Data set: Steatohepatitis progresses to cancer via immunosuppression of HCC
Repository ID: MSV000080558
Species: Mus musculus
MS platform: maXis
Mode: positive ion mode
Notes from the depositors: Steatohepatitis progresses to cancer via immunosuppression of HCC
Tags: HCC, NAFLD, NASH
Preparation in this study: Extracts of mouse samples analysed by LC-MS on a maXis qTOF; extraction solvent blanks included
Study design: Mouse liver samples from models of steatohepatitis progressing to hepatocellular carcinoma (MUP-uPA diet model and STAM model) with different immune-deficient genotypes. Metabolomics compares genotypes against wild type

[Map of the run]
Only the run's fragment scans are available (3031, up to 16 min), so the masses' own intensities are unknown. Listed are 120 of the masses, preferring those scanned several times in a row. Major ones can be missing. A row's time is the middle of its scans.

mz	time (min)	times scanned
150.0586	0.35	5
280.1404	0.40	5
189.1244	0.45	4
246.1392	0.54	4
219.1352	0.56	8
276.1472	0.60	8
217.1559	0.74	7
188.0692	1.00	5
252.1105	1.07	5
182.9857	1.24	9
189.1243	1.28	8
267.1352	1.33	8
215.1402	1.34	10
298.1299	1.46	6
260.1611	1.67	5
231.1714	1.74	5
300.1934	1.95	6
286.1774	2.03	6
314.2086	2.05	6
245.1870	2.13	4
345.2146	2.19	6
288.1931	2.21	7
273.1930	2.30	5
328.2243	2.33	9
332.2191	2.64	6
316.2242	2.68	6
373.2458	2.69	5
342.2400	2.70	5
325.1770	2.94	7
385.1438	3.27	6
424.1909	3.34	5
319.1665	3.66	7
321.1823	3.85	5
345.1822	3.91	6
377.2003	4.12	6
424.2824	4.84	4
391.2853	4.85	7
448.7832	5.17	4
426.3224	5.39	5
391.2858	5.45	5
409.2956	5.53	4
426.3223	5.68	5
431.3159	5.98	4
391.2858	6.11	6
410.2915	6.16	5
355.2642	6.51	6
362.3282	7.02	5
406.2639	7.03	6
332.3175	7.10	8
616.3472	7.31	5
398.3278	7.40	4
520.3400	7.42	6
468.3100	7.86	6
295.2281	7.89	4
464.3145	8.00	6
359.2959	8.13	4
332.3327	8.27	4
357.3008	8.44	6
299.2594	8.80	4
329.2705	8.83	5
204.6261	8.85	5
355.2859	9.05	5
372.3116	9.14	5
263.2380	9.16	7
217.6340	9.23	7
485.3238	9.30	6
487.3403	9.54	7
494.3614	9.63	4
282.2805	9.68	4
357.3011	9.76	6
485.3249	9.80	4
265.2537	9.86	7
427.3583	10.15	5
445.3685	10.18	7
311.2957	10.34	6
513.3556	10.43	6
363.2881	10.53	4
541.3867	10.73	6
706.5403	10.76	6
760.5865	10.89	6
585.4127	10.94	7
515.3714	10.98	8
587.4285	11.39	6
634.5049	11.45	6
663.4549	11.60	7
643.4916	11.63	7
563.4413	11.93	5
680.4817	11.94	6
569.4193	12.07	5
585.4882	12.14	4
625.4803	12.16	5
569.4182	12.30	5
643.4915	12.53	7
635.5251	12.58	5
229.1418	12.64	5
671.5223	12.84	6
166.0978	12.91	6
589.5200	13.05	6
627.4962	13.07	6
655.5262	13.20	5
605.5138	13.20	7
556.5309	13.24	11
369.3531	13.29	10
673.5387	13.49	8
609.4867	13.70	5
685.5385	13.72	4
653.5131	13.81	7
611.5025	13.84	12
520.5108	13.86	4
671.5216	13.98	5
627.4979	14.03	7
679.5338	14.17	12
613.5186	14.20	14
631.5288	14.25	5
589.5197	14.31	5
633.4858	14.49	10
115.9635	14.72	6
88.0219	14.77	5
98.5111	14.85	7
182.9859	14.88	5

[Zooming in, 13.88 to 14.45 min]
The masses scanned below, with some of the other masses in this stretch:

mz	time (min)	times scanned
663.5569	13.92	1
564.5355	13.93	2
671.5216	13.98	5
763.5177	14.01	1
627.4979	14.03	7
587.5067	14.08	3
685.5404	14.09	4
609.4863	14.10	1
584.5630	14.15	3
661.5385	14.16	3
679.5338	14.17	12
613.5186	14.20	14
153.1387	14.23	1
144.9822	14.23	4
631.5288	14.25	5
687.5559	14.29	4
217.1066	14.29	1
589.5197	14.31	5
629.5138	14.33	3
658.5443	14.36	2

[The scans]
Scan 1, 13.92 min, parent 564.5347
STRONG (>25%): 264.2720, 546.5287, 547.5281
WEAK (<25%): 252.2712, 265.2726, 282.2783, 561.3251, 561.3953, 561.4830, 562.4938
The ion is C36H70NO3+. This scan alone may not settle the call. Much of the strong signal is not assigned to this ion.

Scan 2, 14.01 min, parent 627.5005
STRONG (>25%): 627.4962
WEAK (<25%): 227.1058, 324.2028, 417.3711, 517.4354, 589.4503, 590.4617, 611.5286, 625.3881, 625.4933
Tentative composition C40H67O5+.

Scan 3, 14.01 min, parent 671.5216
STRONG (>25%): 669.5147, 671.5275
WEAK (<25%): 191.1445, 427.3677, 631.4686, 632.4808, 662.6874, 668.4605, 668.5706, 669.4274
Formula: undetermined. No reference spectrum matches.

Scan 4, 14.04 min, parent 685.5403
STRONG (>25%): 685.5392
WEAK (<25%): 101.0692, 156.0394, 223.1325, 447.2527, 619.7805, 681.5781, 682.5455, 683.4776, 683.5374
Formula: undetermined. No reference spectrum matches.

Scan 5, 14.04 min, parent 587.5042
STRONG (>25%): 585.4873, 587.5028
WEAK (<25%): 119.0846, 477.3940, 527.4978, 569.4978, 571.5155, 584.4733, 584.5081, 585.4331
Tentative composition C38H67O4+.

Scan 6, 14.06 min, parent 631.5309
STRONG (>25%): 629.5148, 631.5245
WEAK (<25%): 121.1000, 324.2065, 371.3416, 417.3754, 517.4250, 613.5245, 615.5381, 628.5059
Tentative composition C40H71O5+.

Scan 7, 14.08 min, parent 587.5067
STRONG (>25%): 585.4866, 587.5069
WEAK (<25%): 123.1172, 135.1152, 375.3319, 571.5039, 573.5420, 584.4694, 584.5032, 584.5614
Tentative composition C38H67O4+.

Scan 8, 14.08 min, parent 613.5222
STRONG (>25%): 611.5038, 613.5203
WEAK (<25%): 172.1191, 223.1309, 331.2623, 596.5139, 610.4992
Tentative composition C40H69O4+.

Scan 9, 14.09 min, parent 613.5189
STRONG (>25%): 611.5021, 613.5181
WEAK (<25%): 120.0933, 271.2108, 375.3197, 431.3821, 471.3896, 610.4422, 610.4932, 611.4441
Tentative composition C40H69O4+. This scan alone may not settle the call.

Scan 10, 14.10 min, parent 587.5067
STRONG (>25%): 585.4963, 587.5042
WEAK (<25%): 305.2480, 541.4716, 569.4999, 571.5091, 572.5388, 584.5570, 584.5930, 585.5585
Tentative composition C38H67O4+. This scan alone may not settle the call.

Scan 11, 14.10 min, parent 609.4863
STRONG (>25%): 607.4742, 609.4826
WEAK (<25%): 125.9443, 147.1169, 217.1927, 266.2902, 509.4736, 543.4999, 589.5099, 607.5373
Tentative composition C38H66NaO4+. This ion alone may not settle the call.

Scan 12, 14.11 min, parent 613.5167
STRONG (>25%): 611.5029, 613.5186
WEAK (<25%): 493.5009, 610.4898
Formula candidates: C35H69N2O6+ 0.30. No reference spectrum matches.

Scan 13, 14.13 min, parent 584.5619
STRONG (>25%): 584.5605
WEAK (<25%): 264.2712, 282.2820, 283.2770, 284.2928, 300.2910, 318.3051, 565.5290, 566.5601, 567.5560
The ion is C36H74NO4+.

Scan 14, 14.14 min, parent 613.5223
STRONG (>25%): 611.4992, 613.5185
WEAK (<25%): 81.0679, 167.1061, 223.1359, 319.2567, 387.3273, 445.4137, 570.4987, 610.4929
Tentative composition C40H69O4+. This scan alone may not settle the call.

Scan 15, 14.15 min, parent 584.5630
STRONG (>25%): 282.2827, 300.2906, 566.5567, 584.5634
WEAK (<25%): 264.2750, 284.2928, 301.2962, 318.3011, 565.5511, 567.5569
The ion is C36H74NO4+. This scan alone may not settle the call.

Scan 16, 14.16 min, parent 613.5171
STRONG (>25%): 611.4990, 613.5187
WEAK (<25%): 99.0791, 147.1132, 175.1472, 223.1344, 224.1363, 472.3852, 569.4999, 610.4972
Tentative composition C40H69O4+. This scan alone may not settle the call.

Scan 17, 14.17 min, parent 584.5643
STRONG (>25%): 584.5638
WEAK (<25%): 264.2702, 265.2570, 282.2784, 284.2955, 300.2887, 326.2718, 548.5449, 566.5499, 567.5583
Likely formula C36H73NO4 ([M+H]+, ion C36H74NO4+).
Assigned peaks: 264.2702 C18H34N+; 282.2784 C18H36NO+; 284.2955 C18H38NO+; 300.2887 C18H38NO2+; 566.5499 C36H72NO3+ loss of H2O; 584.5638 C36H74NO4+ precursor

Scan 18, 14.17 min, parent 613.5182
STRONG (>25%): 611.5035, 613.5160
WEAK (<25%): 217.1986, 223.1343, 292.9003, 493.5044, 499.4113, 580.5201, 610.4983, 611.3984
Tentative composition C40H69O4+. This scan alone may not settle the call.

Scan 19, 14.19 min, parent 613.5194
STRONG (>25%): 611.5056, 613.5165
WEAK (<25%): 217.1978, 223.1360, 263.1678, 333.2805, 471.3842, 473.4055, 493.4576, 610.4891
Tentative composition C40H69O4+.

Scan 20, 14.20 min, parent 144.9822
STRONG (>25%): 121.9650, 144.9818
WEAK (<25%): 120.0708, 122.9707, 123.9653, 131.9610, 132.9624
Reads as inorganic or metal-containing ion.

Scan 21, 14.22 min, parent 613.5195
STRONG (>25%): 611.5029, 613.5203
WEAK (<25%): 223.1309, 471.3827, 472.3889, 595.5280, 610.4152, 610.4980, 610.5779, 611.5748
Tentative composition C40H69O4+. This scan alone may not settle the call.

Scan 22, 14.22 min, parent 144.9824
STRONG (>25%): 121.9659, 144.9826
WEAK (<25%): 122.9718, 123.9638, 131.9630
Reads as inorganic or metal-containing ion.

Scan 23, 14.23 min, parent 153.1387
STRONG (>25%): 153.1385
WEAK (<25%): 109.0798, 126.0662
Tentative composition C9H17N2+. This scan alone may not settle the call.

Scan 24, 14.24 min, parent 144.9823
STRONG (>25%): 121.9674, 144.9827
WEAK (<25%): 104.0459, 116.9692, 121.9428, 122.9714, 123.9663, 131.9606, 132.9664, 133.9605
Reads as inorganic or metal-containing ion.

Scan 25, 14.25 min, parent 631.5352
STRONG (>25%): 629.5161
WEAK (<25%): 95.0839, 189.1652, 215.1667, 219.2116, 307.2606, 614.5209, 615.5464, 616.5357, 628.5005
Tentative composition C40H71O5+. This scan alone may not settle the call.

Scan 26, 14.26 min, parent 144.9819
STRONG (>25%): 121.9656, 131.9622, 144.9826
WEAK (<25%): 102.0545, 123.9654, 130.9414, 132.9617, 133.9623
Reads as inorganic or metal-containing ion.

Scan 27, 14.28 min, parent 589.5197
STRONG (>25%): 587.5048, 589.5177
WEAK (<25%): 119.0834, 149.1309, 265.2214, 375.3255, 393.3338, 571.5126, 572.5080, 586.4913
Tentative composition C38H69O4+.

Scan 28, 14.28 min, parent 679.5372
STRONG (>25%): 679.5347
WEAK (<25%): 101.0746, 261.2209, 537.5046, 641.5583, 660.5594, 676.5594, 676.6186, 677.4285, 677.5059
Formula: undetermined. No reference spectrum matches.

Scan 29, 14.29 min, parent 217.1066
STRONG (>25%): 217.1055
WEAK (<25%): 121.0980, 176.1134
Reads as inorganic or metal-containing ion. This scan alone may not settle the call.

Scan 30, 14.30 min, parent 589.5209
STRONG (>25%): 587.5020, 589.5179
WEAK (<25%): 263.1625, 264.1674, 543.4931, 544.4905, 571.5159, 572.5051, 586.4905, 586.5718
Tentative composition C38H69O4+.

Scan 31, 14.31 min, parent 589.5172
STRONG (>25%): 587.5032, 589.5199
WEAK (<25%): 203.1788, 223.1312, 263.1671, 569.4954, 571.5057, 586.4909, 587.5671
Tentative composition C38H69O4+. This scan alone may not settle the call.

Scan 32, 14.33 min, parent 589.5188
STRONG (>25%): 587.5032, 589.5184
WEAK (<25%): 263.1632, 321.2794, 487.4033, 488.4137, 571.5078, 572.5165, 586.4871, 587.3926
Tentative composition C38H69O4+. This scan alone may not settle the call.

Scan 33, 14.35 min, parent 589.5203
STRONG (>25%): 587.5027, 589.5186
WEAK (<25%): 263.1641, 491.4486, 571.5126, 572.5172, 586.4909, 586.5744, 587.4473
Tentative composition C38H69O4+.

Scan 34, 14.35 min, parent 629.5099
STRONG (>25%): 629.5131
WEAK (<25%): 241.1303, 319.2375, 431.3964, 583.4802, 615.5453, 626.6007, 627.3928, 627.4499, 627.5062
Formula: undetermined. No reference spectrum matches.

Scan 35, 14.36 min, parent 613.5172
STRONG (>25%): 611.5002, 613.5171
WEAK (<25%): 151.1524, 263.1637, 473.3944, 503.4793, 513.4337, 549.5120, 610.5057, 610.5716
Tentative composition C40H69O4+. This scan alone may not settle the call.

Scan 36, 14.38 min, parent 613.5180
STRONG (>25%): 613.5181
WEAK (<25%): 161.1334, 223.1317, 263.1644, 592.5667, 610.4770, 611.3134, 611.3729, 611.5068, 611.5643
Tentative composition C40H69O4+. This scan alone may not settle the call.

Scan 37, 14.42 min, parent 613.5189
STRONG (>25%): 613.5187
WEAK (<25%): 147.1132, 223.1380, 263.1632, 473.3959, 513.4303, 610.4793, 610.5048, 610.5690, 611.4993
Tentative composition C40H69O4+. This scan alone may not settle the call.

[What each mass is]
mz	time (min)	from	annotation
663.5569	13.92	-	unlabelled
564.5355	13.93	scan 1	probably C36H70NO3+ (the spectrum may be mixed)
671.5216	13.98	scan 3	unlabelled
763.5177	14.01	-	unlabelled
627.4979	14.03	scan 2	tentatively C40H67O5+
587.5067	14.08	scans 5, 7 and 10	tentatively C38H67O4+
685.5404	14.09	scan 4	unlabelled
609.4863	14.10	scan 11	tentatively C38H66NaO4+
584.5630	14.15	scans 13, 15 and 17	probably C36H73NO4 [M+H]+
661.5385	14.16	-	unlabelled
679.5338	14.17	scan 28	unlabelled
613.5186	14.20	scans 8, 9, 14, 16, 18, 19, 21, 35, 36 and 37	tentatively C40H69O4+
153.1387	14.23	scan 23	tentatively C9H17N2+
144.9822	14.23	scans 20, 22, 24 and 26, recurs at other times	probably an inorganic or metal-containing ion (perhaps background, or a peak's tail)
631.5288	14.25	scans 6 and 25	tentatively C40H71O5+
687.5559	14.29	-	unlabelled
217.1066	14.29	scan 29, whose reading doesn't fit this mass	unlabelled
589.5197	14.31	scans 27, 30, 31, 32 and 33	tentatively C38H69O4+
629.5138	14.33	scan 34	unlabelled
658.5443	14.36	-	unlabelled